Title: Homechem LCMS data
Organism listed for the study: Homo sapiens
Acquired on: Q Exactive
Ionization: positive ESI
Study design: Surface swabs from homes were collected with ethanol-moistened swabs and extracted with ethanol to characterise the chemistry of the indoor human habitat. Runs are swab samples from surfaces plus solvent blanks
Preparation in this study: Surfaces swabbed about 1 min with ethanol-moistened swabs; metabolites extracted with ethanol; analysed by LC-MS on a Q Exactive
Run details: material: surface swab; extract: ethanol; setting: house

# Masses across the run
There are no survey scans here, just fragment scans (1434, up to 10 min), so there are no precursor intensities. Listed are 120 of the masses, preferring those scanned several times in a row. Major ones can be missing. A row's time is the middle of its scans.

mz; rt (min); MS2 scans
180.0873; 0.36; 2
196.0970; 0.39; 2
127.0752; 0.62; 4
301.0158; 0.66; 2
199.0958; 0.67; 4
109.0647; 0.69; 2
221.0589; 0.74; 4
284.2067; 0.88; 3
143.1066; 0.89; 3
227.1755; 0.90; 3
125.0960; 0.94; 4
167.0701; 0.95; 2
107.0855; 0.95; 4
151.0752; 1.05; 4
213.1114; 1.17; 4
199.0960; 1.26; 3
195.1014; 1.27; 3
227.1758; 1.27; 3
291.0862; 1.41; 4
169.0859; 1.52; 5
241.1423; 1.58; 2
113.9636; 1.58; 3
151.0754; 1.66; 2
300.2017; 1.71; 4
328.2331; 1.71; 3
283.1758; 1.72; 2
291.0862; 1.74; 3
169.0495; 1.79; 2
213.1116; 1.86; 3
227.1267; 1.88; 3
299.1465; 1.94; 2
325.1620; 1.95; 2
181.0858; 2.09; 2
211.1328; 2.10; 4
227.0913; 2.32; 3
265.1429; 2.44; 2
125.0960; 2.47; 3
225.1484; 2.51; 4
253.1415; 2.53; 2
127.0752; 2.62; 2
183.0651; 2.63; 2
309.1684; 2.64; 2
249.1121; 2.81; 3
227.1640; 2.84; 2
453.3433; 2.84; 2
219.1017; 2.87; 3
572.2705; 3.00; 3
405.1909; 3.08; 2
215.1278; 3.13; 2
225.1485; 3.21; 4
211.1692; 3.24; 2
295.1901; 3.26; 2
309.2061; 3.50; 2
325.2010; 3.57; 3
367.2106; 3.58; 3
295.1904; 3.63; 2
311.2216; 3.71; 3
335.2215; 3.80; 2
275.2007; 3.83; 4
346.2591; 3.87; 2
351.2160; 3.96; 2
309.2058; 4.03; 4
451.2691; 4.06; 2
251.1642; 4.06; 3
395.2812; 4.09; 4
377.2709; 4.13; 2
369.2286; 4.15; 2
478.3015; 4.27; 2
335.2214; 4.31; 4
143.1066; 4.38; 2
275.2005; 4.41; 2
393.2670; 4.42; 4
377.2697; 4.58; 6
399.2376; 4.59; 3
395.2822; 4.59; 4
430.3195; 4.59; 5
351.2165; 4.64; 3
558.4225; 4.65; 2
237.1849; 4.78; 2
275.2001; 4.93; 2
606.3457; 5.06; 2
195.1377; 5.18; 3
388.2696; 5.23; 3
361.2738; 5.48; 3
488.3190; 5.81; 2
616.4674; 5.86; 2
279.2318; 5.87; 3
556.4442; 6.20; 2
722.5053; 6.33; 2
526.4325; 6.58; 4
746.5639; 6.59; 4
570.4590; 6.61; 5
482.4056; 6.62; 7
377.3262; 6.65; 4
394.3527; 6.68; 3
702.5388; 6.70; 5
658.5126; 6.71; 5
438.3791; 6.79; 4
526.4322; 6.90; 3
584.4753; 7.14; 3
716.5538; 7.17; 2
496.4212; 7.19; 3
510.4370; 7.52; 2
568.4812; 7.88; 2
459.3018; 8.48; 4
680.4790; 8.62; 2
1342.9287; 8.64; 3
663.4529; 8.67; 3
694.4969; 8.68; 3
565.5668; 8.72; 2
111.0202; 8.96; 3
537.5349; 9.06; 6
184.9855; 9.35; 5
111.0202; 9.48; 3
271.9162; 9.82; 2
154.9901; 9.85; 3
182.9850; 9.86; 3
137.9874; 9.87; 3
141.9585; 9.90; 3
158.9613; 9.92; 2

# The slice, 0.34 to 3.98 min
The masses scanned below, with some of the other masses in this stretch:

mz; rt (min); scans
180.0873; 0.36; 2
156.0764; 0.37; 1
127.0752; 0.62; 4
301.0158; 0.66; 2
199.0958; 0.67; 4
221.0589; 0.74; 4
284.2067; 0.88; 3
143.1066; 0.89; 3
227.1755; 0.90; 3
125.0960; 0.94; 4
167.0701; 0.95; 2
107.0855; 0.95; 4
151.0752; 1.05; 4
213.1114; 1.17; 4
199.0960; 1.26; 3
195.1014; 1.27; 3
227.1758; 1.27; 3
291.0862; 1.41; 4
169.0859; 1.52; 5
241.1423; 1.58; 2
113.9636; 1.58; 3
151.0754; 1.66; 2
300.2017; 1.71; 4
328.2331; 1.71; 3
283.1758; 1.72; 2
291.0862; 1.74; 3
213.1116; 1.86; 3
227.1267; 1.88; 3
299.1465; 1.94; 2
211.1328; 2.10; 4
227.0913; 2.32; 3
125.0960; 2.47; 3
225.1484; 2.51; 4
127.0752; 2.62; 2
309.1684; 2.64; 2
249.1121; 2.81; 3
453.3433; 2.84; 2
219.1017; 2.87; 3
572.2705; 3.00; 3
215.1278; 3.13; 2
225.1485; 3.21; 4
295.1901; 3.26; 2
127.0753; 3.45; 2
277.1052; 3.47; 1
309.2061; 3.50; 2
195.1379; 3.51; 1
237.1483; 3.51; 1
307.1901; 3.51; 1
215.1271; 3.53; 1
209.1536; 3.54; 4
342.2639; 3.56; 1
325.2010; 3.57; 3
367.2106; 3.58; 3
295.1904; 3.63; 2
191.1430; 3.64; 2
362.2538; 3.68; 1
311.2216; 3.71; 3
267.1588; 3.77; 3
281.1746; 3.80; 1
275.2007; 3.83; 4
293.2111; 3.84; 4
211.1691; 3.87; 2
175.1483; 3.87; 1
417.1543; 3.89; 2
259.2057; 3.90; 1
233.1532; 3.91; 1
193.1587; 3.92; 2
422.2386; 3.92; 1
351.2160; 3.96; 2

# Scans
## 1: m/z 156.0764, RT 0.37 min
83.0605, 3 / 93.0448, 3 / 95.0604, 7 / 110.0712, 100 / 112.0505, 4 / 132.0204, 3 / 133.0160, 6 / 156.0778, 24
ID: [M+H]+ of C6H9N3O2, probably histidine, NC(Cc1c[nH]cn1)C(=O)O. Confidence 0.88. Likely class: Carboxylic acids and derivatives.
Assigned peaks: 156.0778 = precursor; 110.0712 = C5H8N3+ histidine immonium; 95.0604 = C5H7N2+ (CH3NO2 lost)
Possible structures for C6H9N3O2 [M+H]+ (probability): 88% histidine, NC(Cc1c[nH]cn1)C(=O)O; 12% not listed

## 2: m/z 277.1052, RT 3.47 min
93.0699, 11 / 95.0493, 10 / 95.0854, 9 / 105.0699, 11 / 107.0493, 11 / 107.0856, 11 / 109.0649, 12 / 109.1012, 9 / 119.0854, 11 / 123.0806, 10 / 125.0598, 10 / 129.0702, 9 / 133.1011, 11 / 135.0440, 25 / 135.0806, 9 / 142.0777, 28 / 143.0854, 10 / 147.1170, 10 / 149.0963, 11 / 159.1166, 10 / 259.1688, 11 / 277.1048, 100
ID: Tentative composition C13H18NaO5+. This ion alone may not settle the call. Confidence 0.80.
Assigned peaks: 277.1048 = precursor; 159.1166 = C12H15+ (CH3NaO5 lost); 149.0963 = C10H13O+ (C3H5NaO4 lost); 147.1170 = C11H15+ (C2H3NaO5 lost); 143.0854 = C11H11+; 142.0777 = C11H10+•; 135.0806 = C9H11O+ (C4H7NaO4 lost); 135.0440 = C8H7O2+ (C5H11NaO3 lost); 133.1011 = C10H13+ (C3H5NaO5 lost); 129.0702 = C10H9+; 125.0598 = C7H9O2+ (C6H9NaO3 lost); 123.0806 = C8H11O+ (C5H7NaO4 lost); 119.0854 = C9H11+ (C4H7NaO5 lost); 109.1012 = C8H13+ (C5H5NaO5 lost); 109.0649 = C7H9O+ (C6H9NaO4 lost); 107.0856 = C8H11+ (C5H7NaO5 lost); 107.0493 = C7H7O+ (C6H11NaO4 lost); 105.0699 = C8H9+ (C5H9NaO5 lost); 95.0854 = C7H11+ (C6H7NaO5 lost); 95.0493 = C6H7O+ (C7H11NaO4 lost); 93.0699 = C7H9+ (C6H9NaO5 lost)

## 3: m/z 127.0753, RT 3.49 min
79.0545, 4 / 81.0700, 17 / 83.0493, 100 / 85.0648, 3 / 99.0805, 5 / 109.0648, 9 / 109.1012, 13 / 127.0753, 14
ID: The ion is C7H11O2+. Confidence 1.00.
Assigned peaks: 127.0753 = precursor; 109.0648 = C7H9O+ (H2O lost); 99.0805 = C6H11O+ (CO lost); 83.0493 = C5H7O+ (C2H4O lost); 81.0700 = C6H9+ (CH2O2 lost)

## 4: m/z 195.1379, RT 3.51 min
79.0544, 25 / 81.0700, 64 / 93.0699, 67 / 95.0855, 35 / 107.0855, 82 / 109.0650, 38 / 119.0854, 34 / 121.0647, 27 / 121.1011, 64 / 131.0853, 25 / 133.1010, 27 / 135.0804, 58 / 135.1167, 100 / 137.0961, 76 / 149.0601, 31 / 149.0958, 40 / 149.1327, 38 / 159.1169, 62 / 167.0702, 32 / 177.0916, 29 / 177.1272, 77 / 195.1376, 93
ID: The ion is C12H19O2+. Confidence 1.00.
Assigned peaks: 195.1376 = precursor; 177.1272 = C12H17O+ (H2O lost); 159.1169 = C12H15+ (2 H2O lost); 149.1327 = C11H17+ (CH2O2 lost); 149.0958 = C10H13O+ (C2H6O lost); 137.0961 = C9H13O+ (C3H6O lost); 135.1167 = C10H15+ (C2H4O2 lost); 135.0804 = C9H11O+ (C3H8O lost); 133.1010 = C10H13+ (C2H6O2 lost); 131.0853 = C10H11+; 121.1011 = C9H13+ (C3H6O2 lost); 121.0647 = C8H9O+ (C4H10O lost); 119.0854 = C9H11+ (C3H8O2 lost); 109.0650 = C7H9O+ (C5H10O lost); 107.0855 = C8H11+ (C4H8O2 lost); 95.0855 = C7H11+ (C5H8O2 lost); 93.0699 = C7H9+ (C5H10O2 lost); 81.0700 = C6H9+ (C6H10O2 lost); 79.0544 = C6H7+ (C6H12O2 lost)

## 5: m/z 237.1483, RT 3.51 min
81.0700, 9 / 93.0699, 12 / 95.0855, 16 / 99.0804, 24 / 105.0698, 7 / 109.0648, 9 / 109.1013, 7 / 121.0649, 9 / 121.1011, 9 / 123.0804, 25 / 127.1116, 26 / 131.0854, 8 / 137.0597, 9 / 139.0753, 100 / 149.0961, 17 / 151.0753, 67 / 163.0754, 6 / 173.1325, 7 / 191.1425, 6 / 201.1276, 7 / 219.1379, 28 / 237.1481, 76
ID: The ion is C14H21O3+. Confidence 1.00.
Assigned peaks: 237.1481 = precursor; 219.1379 = C14H19O2+ (H2O lost); 201.1276 = C14H17O+ (2 H2O lost); 191.1425 = C13H19O+ (CH2O2 lost); 173.1325 = C13H17+ (CH2O2 + H2O lost); 163.0754 = C10H11O2+ (C4H10O lost); 151.0753 = C9H11O2+ (C5H10O lost); 149.0961 = C10H13O+ (C4H8O2 lost); 139.0753 = C8H11O2+ (C6H10O lost); 137.0597 = C8H9O2+ (C6H12O lost); 131.0854 = C10H11+ (C4H10O3 lost); 127.1116 = C8H15O+ (C6H6O2 lost); 123.0804 = C8H11O+ (C6H10O2 lost); 121.1011 = C9H13+ (C5H8O3 lost); 121.0649 = C8H9O+ (C6H12O2 lost); 109.1013 = C8H13+ (C6H8O3 lost); 109.0648 = C7H9O+ (C7H12O2 lost); 105.0698 = C8H9+ (C6H12O3 lost); 99.0804 = C6H11O+ (C8H10O2 lost); 95.0855 = C7H11+ (C7H10O3 lost); 93.0699 = C7H9+ (C7H12O3 lost); 81.0700 = C6H9+ (C8H12O3 lost)

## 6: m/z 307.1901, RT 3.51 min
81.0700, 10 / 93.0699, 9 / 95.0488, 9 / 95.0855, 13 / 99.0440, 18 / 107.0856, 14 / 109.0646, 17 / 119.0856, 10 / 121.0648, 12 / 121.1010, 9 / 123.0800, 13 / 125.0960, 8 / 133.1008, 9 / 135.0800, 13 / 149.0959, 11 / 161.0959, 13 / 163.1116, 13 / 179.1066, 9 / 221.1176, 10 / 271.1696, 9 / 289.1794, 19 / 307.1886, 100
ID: The ion is C18H27O4+. Confidence 0.97.
Assigned peaks: 307.1886 = precursor; 289.1794 = C18H25O3+ (H2O lost); 271.1696 = C18H23O2+ (2 H2O lost); 221.1176 = C13H17O3+ (C5H10O lost); 179.1066 = C11H15O2+ (C7H12O2 lost); 163.1116 = C11H15O+ (C7H12O3 lost); 161.0959 = C11H13O+ (C7H14O3 lost); 149.0959 = C10H13O+ (C8H14O3 lost); 135.0800 = C9H11O+ (C9H16O3 lost); 133.1008 = C10H13+ (C8H14O4 lost); 125.0960 = C8H13O+ (C10H14O3 lost); 123.0800 = C8H11O+ (C10H16O3 lost); 121.1010 = C9H13+ (C9H14O4 lost); 121.0648 = C8H9O+ (C10H18O3 lost); 119.0856 = C9H11+ (C9H16O4 lost); 109.0646 = C7H9O+ (C11H18O3 lost); 107.0856 = C8H11+; 99.0440 = C5H7O2+; 95.0855 = C7H11+; 95.0488 = C6H7O+; 93.0699 = C7H9+; 81.0700 = C6H9+

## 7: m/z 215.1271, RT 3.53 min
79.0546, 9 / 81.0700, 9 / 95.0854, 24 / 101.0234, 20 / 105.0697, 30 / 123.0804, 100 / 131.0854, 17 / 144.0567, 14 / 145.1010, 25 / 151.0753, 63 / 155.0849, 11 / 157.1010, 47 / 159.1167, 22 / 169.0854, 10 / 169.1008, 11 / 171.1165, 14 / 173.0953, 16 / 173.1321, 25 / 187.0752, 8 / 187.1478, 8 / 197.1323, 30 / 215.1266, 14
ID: C11H19O4+; most likely C11H18O4 as [M+H]+. No structure assigned. Confidence 0.93.
Assigned peaks: 215.1266 = precursor; 169.0854 = C9H13O3+ (C2H6O lost); 151.0753 = C9H11O2+; 131.0854 = C10H11+; 123.0804 = C8H11O+ (C3H8O3 lost); 105.0697 = C8H9+; 101.0234 = C4H5O3+ (C7H14O lost); 95.0854 = C7H11+ (C4H8O4 lost); 81.0700 = C6H9+ (C5H10O4 lost); 79.0546 = C6H7+ (C5H12O4 lost)

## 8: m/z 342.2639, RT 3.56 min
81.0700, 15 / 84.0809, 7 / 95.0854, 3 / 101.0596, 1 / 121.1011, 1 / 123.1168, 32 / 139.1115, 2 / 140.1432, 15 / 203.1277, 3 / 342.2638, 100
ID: The ion is C19H36NO4+. Confidence 1.00. Likely class: Fatty Acyls.
Assigned peaks: 342.2638 = precursor; 203.1277 = C10H19O4+ (C9H17N lost); 140.1432 = C9H18N+; 139.1115 = C9H15O+; 123.1168 = C9H15+; 101.0596 = C5H9O2+; 95.0854 = C7H11+; 84.0809 = C5H10N+; 81.0700 = C6H9+

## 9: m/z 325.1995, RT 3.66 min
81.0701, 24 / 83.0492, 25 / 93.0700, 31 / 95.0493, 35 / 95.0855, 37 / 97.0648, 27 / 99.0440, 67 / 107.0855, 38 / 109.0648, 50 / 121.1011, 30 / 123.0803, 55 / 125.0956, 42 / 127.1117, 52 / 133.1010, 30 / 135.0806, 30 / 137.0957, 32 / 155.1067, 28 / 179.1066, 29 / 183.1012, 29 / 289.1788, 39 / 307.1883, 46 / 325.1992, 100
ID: The ion is C18H29O5+. Confidence 0.92.
Assigned peaks: 325.1992 = precursor; 289.1788 = C18H25O3+ (2 H2O lost); 183.1012 = C10H15O3+ (C8H14O2 lost); 179.1066 = C11H15O2+ (C7H14O3 lost); 155.1067 = C9H15O2+ (C9H14O3 lost); 137.0957 = C9H13O+ (C9H16O4 lost); 135.0806 = C9H11O+ (C9H18O4 lost); 133.1010 = C10H13+ (C8H16O5 lost); 127.1117 = C8H15O+ (C10H14O4 lost); 125.0956 = C8H13O+; 123.0803 = C8H11O+; 121.1011 = C9H13+; 109.0648 = C7H9O+; 107.0855 = C8H11+; 99.0440 = C5H7O2+; 97.0648 = C6H9O+; 95.0855 = C7H11+; 95.0493 = C6H7O+; 93.0700 = C7H9+; 83.0492 = C5H7O+; 81.0701 = C6H9+

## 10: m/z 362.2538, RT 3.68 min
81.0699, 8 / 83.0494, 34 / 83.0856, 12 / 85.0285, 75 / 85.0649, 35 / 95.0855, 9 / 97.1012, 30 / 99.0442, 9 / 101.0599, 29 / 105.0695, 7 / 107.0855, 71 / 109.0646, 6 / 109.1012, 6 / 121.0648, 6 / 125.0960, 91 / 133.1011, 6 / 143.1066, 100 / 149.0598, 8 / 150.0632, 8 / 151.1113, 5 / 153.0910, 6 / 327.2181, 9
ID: C18H36NO6+; most likely C18H32O6 as [M+NH4]+. No structure assigned. Confidence 0.97.
Assigned peaks: 153.0910 = C9H13O2+; 151.1113 = C10H15O+; 149.0598 = C9H9O2+; 143.1066 = C8H15O2+; 133.1011 = C10H13+; 125.0960 = C8H13O+; 121.0648 = C8H9O+; 109.1012 = C8H13+; 109.0646 = C7H9O+; 107.0855 = C8H11+; 105.0695 = C8H9+; 101.0599 = C5H9O2+; 99.0442 = C5H7O2+; 97.1012 = C7H13+; 95.0855 = C7H11+; 85.0649 = C5H9O+; 85.0285 = C4H5O2+; 83.0856 = C6H11+; 83.0494 = C5H7O+; 81.0699 = C6H9+

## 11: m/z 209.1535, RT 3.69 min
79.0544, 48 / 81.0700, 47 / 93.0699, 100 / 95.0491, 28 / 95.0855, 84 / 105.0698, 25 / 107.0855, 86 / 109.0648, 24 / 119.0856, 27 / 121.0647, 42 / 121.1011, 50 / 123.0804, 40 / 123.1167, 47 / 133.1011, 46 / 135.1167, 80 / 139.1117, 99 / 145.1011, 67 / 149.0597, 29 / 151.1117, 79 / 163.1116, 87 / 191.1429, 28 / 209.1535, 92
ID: The ion is C13H21O2+. Confidence 1.00.
Assigned peaks: 209.1535 = precursor; 191.1429 = C13H19O+ (H2O lost); 163.1116 = C11H15O+ (C2H6O lost); 151.1117 = C10H15O+ (C3H6O lost); 145.1011 = C11H13+; 139.1117 = C9H15O+ (C4H6O lost); 135.1167 = C10H15+ (C3H6O2 lost); 133.1011 = C10H13+ (C3H8O2 lost); 123.1167 = C9H15+ (C4H6O2 lost); 123.0804 = C8H11O+ (C5H10O lost); 121.1011 = C9H13+ (C4H8O2 lost); 121.0647 = C8H9O+ (C5H12O lost); 119.0856 = C9H11+ (C4H10O2 lost); 109.0648 = C7H9O+ (C6H12O lost); 107.0855 = C8H11+ (C5H10O2 lost); 105.0698 = C8H9+ (C5H12O2 lost); 95.0855 = C7H11+ (C6H10O2 lost); 95.0491 = C6H7O+ (C7H14O lost); 93.0699 = C7H9+ (C6H12O2 lost); 81.0700 = C6H9+ (C7H12O2 lost); 79.0544 = C6H7+ (C7H14O2 lost)

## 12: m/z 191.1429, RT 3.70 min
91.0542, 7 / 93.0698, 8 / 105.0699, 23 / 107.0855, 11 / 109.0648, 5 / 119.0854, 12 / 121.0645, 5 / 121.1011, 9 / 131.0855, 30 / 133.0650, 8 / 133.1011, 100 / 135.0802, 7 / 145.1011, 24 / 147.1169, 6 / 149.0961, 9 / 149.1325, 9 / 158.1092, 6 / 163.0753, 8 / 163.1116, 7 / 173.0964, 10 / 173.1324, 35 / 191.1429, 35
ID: The ion is C13H19O+. Confidence 1.00.
Assigned peaks: 191.1429 = precursor; 173.1324 = C13H17+ (H2O lost); 163.1116 = C11H15O+ (C2H4 lost); 149.1325 = C11H17+ (C2H2O lost); 149.0961 = C10H13O+ (C3H6 lost); 147.1169 = C11H15+ (C2H4O lost); 145.1011 = C11H13+ (C2H6O lost); 135.0802 = C9H11O+ (C4H8 lost); 133.1011 = C10H13+ (C3H6O lost); 133.0650 = C9H9O+ (C4H10 lost); 131.0855 = C10H11+ (C3H8O lost); 121.1011 = C9H13+ (C4H6O lost); 121.0645 = C8H9O+ (C5H10 lost); 119.0854 = C9H11+ (C4H8O lost); 109.0648 = C7H9O+ (C6H10 lost); 107.0855 = C8H11+ (C5H8O lost); 105.0699 = C8H9+ (C5H10O lost); 93.0698 = C7H9+ (C6H10O lost); 91.0542 = C7H7+ (C6H12O lost)

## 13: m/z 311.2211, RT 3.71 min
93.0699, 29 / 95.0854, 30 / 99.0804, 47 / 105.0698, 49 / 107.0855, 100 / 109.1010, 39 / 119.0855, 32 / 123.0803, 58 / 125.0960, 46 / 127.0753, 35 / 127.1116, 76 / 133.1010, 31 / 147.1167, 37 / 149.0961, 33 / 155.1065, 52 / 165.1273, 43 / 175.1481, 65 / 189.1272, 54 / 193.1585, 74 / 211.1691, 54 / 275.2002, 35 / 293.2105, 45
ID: The ion is C18H31O4+. Confidence 1.00.
Assigned peaks: 293.2105 = C18H29O3+ (H2O lost); 275.2002 = C18H27O2+ (2 H2O lost); 211.1691 = C13H23O2+ (C5H8O2 lost); 193.1585 = C13H21O+ (C5H10O3 lost); 175.1481 = C13H19+ (C5H12O4 lost); 165.1273 = C11H17O+ (C7H14O3 lost); 155.1065 = C9H15O2+ (C9H16O2 lost); 149.0961 = C10H13O+ (C8H18O3 lost); 147.1167 = C11H15+ (C7H16O4 lost); 133.1010 = C10H13+ (C8H18O4 lost); 127.1116 = C8H15O+ (C10H16O3 lost); 127.0753 = C7H11O2+ (C11H20O2 lost); 125.0960 = C8H13O+ (C10H18O3 lost); 123.0803 = C8H11O+ (C10H20O3 lost); 119.0855 = C9H11+ (C9H20O4 lost); 109.1010 = C8H13+; 107.0855 = C8H11+; 105.0698 = C8H9+; 99.0804 = C6H11O+; 95.0854 = C7H11+; 93.0699 = C7H9+

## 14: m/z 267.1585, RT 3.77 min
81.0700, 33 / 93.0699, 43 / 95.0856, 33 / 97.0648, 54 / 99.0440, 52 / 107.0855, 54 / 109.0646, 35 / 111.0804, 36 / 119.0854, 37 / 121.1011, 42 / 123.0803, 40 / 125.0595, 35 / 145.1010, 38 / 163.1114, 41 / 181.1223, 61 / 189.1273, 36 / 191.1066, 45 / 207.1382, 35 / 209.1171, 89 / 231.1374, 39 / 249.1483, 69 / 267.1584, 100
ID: The ion is C15H23O4+. Confidence 1.00.
Assigned peaks: 267.1584 = precursor; 249.1483 = C15H21O3+ (H2O lost); 231.1374 = C15H19O2+ (2 H2O lost); 209.1171 = C12H17O3+ (C3H6O lost); 207.1382 = C13H19O2+ (C2H4O2 lost); 191.1066 = C12H15O2+ (C3H8O2 lost); 189.1273 = C13H17O+ (C2H6O3 lost); 181.1223 = C11H17O2+ (C4H6O2 lost); 163.1114 = C11H15O+ (C4H8O3 lost); 145.1010 = C11H13+ (C4H10O4 lost); 125.0595 = C7H9O2+ (C8H14O2 lost); 123.0803 = C8H11O+ (C7H12O3 lost); 121.1011 = C9H13+ (C6H10O4 lost); 119.0854 = C9H11+ (C6H12O4 lost); 111.0804 = C7H11O+ (C8H12O3 lost); 109.0646 = C7H9O+ (C8H14O3 lost); 107.0855 = C8H11+ (C7H12O4 lost); 99.0440 = C5H7O2+ (C10H16O2 lost); 97.0648 = C6H9O+ (C9H14O3 lost); 95.0856 = C7H11+ (C8H12O4 lost); 93.0699 = C7H9+ (C8H14O4 lost); 81.0700 = C6H9+ (C9H14O4 lost)

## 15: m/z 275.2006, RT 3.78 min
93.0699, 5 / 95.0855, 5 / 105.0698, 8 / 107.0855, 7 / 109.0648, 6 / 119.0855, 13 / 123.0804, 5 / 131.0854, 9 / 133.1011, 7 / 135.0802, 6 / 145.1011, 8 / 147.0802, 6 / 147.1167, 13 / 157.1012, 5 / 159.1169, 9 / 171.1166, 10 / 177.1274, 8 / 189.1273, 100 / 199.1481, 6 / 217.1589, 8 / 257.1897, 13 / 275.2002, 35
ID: The ion is C18H27O2+. Confidence 1.00.
Assigned peaks: 275.2002 = precursor; 257.1897 = C18H25O+ (H2O lost); 217.1589 = C15H21O+ (C3H6O lost); 199.1481 = C15H19+ (C3H8O2 lost); 189.1273 = C13H17O+ (C5H10O lost); 177.1274 = C12H17O+ (C6H10O lost); 171.1166 = C13H15+ (C5H12O2 lost); 159.1169 = C12H15+ (C6H12O2 lost); 157.1012 = C12H13+ (C6H14O2 lost); 147.1167 = C11H15+ (C7H12O2 lost); 147.0802 = C10H11O+ (C8H16O lost); 145.1011 = C11H13+ (C7H14O2 lost); 135.0802 = C9H11O+ (C9H16O lost); 133.1011 = C10H13+ (C8H14O2 lost); 131.0854 = C10H11+ (C8H16O2 lost); 123.0804 = C8H11O+ (C10H16O lost); 119.0855 = C9H11+ (C9H16O2 lost); 109.0648 = C7H9O+ (C11H18O lost); 107.0855 = C8H11+ (C10H16O2 lost); 105.0698 = C8H9+ (C10H18O2 lost); 95.0855 = C7H11+ (C11H16O2 lost); 93.0699 = C7H9+ (C11H18O2 lost)

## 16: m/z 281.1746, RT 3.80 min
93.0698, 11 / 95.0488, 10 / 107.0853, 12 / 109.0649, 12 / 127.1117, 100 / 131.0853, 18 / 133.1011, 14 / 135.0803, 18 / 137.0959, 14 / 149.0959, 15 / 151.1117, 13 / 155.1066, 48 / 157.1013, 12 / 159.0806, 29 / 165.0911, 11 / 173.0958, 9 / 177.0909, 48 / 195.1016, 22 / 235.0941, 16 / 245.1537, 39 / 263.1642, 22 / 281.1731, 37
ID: The ion is C16H25O4+. Confidence 0.99.
Assigned peaks: 281.1731 = precursor; 263.1642 = C16H23O3+ (H2O lost); 245.1537 = C16H21O2+ (2 H2O lost); 195.1016 = C11H15O3+ (C5H10O lost); 177.0909 = C11H13O2+ (C5H12O2 lost); 165.0911 = C10H13O2+ (C6H12O2 lost); 155.1066 = C9H15O2+ (C7H10O2 lost); 151.1117 = C10H15O+ (C6H10O3 lost); 149.0959 = C10H13O+ (C6H12O3 lost); 137.0959 = C9H13O+ (C7H12O3 lost); 135.0803 = C9H11O+ (C7H14O3 lost); 133.1011 = C10H13+ (C6H12O4 lost); 131.0853 = C10H11+ (C6H14O4 lost); 127.1117 = C8H15O+ (C8H10O3 lost); 109.0649 = C7H9O+ (C9H16O3 lost); 107.0853 = C8H11+ (C8H14O4 lost); 95.0488 = C6H7O+ (C10H18O3 lost); 93.0698 = C7H9+ (C9H16O4 lost)

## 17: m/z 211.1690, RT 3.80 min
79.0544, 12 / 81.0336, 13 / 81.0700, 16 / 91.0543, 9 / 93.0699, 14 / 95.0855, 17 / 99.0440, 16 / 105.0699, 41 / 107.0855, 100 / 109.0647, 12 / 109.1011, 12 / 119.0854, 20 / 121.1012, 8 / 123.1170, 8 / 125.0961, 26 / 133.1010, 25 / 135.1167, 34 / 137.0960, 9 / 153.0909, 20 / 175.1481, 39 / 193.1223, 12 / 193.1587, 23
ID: The ion is C13H23O2+. Confidence 1.00.
Assigned peaks: 193.1587 = C13H21O+ (H2O lost); 175.1481 = C13H19+ (2 H2O lost); 153.0909 = C9H13O2+ (C4H10 lost); 137.0960 = C9H13O+ (C4H10O lost); 135.1167 = C10H15+ (C3H8O2 lost); 133.1010 = C10H13+; 125.0961 = C8H13O+ (C5H10O lost); 123.1170 = C9H15+ (C4H8O2 lost); 121.1012 = C9H13+ (C4H10O2 lost); 109.1011 = C8H13+ (C5H10O2 lost); 109.0647 = C7H9O+ (C6H14O lost); 107.0855 = C8H11+ (C5H12O2 lost); 105.0699 = C8H9+; 99.0440 = C5H7O2+ (C8H16 lost); 95.0855 = C7H11+ (C6H12O2 lost); 93.0699 = C7H9+ (C6H14O2 lost); 91.0543 = C7H7+; 81.0700 = C6H9+ (C7H14O2 lost); 81.0336 = C5H5O+ (C8H18O lost); 79.0544 = C6H7+ (C7H16O2 lost)

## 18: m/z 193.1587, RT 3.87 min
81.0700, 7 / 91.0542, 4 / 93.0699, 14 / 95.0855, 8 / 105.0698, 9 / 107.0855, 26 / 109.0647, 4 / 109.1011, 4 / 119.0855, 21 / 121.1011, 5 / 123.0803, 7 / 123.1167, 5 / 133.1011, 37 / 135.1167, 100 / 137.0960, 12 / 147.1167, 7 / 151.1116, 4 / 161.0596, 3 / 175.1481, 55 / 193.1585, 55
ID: The ion is C13H21O+. Confidence 1.00.
Assigned peaks: 193.1585 = precursor; 175.1481 = C13H19+ (H2O lost); 147.1167 = C11H15+ (C2H6O lost); 137.0960 = C9H13O+ (C4H8 lost); 135.1167 = C10H15+ (C3H6O lost); 133.1011 = C10H13+ (C3H8O lost); 123.1167 = C9H15+ (C4H6O lost); 123.0803 = C8H11O+ (C5H10 lost); 121.1011 = C9H13+ (C4H8O lost); 119.0855 = C9H11+ (C4H10O lost); 109.0647 = C7H9O+ (C6H12 lost); 107.0855 = C8H11+ (C5H10O lost); 105.0698 = C8H9+ (C5H12O lost); 95.0855 = C7H11+ (C6H10O lost); 93.0699 = C7H9+ (C6H12O lost); 81.0700 = C6H9+ (C7H12O lost)

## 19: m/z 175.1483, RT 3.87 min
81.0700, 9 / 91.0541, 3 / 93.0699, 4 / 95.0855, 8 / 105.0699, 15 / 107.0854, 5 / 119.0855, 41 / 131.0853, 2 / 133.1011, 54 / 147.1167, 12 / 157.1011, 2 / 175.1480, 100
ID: The ion is C13H19+. Confidence 1.00.
Assigned peaks: 175.1480 = precursor; 147.1167 = C11H15+ (C2H4 lost); 133.1011 = C10H13+ (C3H6 lost); 119.0855 = C9H11+ (C4H8 lost); 107.0854 = C8H11+ (C5H8 lost); 105.0699 = C8H9+ (C5H10 lost); 95.0855 = C7H11+ (C6H8 lost); 93.0699 = C7H9+ (C6H10 lost); 91.0541 = C7H7+ (C6H12 lost); 81.0700 = C6H9+ (C7H10 lost)

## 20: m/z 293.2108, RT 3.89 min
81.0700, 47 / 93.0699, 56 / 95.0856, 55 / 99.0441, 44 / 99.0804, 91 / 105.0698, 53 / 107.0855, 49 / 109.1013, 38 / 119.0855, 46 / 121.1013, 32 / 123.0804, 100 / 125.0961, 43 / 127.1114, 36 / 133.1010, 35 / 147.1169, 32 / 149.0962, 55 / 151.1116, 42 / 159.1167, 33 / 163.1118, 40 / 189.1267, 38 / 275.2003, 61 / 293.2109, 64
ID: The ion is C18H29O3+. Confidence 1.00.
Assigned peaks: 293.2109 = precursor; 275.2003 = C18H27O2+ (H2O lost); 189.1267 = C13H17O+ (C5H12O2 lost); 163.1118 = C11H15O+ (C7H14O2 lost); 159.1167 = C12H15+ (C6H14O3 lost); 151.1116 = C10H15O+ (C8H14O2 lost); 149.0962 = C10H13O+ (C8H16O2 lost); 147.1169 = C11H15+ (C7H14O3 lost); 133.1010 = C10H13+ (C8H16O3 lost); 127.1114 = C8H15O+ (C10H14O2 lost); 125.0961 = C8H13O+ (C10H16O2 lost); 123.0804 = C8H11O+ (C10H18O2 lost); 121.1013 = C9H13+ (C9H16O3 lost); 119.0855 = C9H11+ (C9H18O3 lost); 109.1013 = C8H13+ (C10H16O3 lost); 107.0855 = C8H11+ (C10H18O3 lost); 105.0698 = C8H9+ (C10H20O3 lost); 99.0804 = C6H11O+ (C12H18O2 lost); 99.0441 = C5H7O2+ (C13H22O lost); 95.0856 = C7H11+ (C11H18O3 lost); 93.0699 = C7H9+; 81.0700 = C6H9+

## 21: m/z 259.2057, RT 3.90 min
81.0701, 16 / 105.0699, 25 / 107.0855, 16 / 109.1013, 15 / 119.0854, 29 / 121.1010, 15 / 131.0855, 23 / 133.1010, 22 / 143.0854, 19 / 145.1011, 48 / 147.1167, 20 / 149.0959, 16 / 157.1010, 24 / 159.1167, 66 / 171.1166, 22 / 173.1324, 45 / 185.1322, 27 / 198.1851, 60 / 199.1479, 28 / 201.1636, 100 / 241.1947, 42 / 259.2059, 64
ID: The ion is C18H27O+. Confidence 1.00.
Assigned peaks: 259.2059 = precursor; 241.1947 = C18H25+ (H2O lost); 201.1636 = C15H21+ (C3H6O lost); 199.1479 = C15H19+ (C3H8O lost); 185.1322 = C14H17+ (C4H10O lost); 173.1324 = C13H17+ (C5H10O lost); 171.1166 = C13H15+ (C5H12O lost); 159.1167 = C12H15+ (C6H12O lost); 157.1010 = C12H13+ (C6H14O lost); 149.0959 = C10H13O+ (C8H14 lost); 147.1167 = C11H15+ (C7H12O lost); 145.1011 = C11H13+ (C7H14O lost); 143.0854 = C11H11+ (C7H16O lost); 133.1010 = C10H13+ (C8H14O lost); 131.0855 = C10H11+ (C8H16O lost); 121.1010 = C9H13+ (C9H14O lost); 119.0854 = C9H11+ (C9H16O lost); 109.1013 = C8H13+ (C10H14O lost); 107.0855 = C8H11+ (C10H16O lost); 105.0699 = C8H9+ (C10H18O lost); 81.0701 = C6H9+ (C12H18O lost)

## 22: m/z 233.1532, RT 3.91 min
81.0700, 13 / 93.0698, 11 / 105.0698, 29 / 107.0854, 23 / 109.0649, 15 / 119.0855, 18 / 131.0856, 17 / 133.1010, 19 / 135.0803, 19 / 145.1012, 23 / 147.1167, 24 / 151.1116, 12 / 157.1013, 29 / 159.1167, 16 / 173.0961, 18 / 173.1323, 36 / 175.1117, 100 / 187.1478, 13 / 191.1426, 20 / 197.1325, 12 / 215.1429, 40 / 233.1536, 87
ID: The ion is C15H21O2+. Confidence 1.00.
Assigned peaks: 233.1536 = precursor; 215.1429 = C15H19O+ (H2O lost); 197.1325 = C15H17+ (2 H2O lost); 191.1426 = C13H19O+ (C2H2O lost); 187.1478 = C14H19+ (CH2O2 lost); 175.1117 = C12H15O+ (C3H6O lost); 173.1323 = C13H17+ (C2H4O2 lost); 173.0961 = C12H13O+ (C3H8O lost); 159.1167 = C12H15+ (C3H6O2 lost); 157.1013 = C12H13+ (C3H8O2 lost); 151.1116 = C10H15O+ (C5H6O lost); 147.1167 = C11H15+ (C4H6O2 lost); 145.1012 = C11H13+ (C4H8O2 lost); 135.0803 = C9H11O+ (C6H10O lost); 133.1010 = C10H13+ (C5H8O2 lost); 131.0856 = C10H11+ (C5H10O2 lost); 119.0855 = C9H11+ (C6H10O2 lost); 109.0649 = C7H9O+ (C8H12O lost); 107.0854 = C8H11+ (C7H10O2 lost); 105.0698 = C8H9+ (C7H12O2 lost); 93.0698 = C7H9+ (C8H12O2 lost); 81.0700 = C6H9+ (C9H12O2 lost)

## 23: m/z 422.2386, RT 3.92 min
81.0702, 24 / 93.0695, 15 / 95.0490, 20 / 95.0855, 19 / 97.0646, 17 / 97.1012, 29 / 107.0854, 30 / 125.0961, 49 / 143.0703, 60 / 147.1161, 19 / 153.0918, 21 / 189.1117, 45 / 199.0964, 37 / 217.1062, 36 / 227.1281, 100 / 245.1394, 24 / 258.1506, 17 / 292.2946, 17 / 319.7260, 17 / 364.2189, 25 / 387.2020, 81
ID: Tentative composition C19H36NO9+.
Assigned peaks: 387.2020 = C19H31O8+ (H2O + NH3 lost); 227.1281 = C12H19O4+ (C7H17NO5 lost); 217.1062 = C10H17O5+; 199.0964 = C10H15O4+; 189.1117 = C9H17O4+; 153.0918 = C9H13O2+; 147.1161 = C11H15+; 143.0703 = C7H11O3+; 125.0961 = C8H13O+; 107.0854 = C8H11+; 97.1012 = C7H13+; 97.0646 = C6H9O+; 95.0855 = C7H11+; 95.0490 = C6H7O+; 93.0695 = C7H9+; 81.0702 = C6H9+

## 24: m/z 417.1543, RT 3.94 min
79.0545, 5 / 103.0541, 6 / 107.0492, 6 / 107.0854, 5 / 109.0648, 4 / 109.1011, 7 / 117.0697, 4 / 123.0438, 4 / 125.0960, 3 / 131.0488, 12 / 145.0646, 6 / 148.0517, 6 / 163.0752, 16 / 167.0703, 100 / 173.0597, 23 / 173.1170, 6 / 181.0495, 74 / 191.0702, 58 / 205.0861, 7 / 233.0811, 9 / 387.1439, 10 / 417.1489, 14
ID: The ion is C22H25O8+. Confidence 0.97. Likely class: Furanoid lignans.
Assigned peaks: 387.1439 = C21H23O7+ (CH2O lost); 233.0811 = C13H13O4+ (C9H12O4 lost); 205.0861 = C12H13O3+; 191.0702 = C11H11O3+; 181.0495 = C9H9O4+; 173.1170 = C9H17O3+; 173.0597 = C11H9O2+; 167.0703 = C9H11O3+; 163.0752 = C10H11O2+; 145.0646 = C10H9O+; 131.0488 = C9H7O+; 117.0697 = C9H9+; 109.1011 = C8H13+; 107.0854 = C8H11+; 107.0492 = C7H7O+; 103.0541 = C8H7+; 79.0545 = C6H7+

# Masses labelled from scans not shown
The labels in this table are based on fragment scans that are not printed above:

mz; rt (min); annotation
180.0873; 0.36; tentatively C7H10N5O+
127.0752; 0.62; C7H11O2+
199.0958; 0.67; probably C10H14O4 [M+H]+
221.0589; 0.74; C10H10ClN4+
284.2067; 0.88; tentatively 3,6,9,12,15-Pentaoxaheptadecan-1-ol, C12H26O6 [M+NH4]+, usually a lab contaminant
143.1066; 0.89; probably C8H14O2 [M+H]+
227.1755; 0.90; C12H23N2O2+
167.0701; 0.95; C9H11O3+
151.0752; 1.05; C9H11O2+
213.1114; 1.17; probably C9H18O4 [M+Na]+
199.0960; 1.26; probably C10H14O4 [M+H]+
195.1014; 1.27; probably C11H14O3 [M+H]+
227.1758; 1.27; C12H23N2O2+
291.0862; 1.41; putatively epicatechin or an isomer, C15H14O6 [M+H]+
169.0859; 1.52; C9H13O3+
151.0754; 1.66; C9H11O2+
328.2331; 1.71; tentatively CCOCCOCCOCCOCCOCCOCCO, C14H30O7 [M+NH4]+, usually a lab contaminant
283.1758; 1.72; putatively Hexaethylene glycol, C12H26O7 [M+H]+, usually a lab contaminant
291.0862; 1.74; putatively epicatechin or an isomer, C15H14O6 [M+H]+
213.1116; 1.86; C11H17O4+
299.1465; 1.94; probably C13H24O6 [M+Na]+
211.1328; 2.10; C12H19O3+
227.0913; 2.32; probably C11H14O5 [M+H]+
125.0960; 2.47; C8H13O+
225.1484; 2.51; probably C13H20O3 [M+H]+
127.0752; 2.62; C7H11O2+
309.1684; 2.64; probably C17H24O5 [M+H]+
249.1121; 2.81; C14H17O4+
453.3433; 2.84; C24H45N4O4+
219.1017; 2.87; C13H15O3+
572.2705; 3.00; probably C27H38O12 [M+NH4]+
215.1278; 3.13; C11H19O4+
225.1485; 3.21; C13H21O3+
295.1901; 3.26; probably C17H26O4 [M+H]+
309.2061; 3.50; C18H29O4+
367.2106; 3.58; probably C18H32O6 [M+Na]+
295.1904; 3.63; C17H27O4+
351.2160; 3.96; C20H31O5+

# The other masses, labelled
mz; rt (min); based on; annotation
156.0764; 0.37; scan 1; likely histidine, C6H9N3O2 [M+H]+
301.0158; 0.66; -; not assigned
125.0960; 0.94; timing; probably [M+H-H2O]+ of the molecule that gives 143.1066 (C8H14O2)
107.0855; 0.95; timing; probably [M+H-2H2O]+ of the molecule that gives 143.1066 (C8H14O2)
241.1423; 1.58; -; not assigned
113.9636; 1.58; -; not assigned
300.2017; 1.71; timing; probably [M+NH4]+ of the molecule that gives 283.1758 (putatively Hexaethylene glycol), usually a lab contaminant
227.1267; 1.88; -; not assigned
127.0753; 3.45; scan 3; C7H11O2+
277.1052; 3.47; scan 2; tentatively C13H18NaO5+
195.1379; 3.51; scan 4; C12H19O2+
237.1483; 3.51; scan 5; C14H21O3+
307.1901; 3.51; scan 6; C18H27O4+
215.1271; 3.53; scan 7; probably C11H18O4 [M+H]+
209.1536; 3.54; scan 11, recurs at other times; C13H21O2+ (perhaps background, or a peak's tail)
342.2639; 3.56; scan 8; C19H36NO4+
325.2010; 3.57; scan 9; C18H29O5+
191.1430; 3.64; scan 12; C13H19O+
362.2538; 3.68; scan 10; probably C18H32O6 [M+NH4]+
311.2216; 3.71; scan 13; C18H31O4+
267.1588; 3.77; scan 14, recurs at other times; C15H23O4+ (perhaps background, or a peak's tail)
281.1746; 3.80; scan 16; C16H25O4+
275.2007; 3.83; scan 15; C18H27O2+
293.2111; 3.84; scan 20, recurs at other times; C18H29O3+ (perhaps background, or a peak's tail)
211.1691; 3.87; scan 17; C13H23O2+
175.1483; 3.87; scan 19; C13H19+
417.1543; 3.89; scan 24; C22H25O8+
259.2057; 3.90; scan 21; C18H27O+
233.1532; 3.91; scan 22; C15H21O2+
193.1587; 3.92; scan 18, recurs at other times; C13H21O+ (perhaps background, or a peak's tail)
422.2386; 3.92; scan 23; tentatively C19H36NO9+

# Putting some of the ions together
- At 0.89 min, 3 masses probably come from one molecule, C8H14O2: 143.1066 [M+H]+, 125.0960 [M+H-H2O]+ and 107.0855 [M+H-2H2O]+.
- At 1.72 min, 2 masses probably come from one molecule, putatively Hexaethylene glycol (C12H26O7), usually a lab contaminant: 283.1758 [M+H]+ and 300.2017 [M+NH4]+.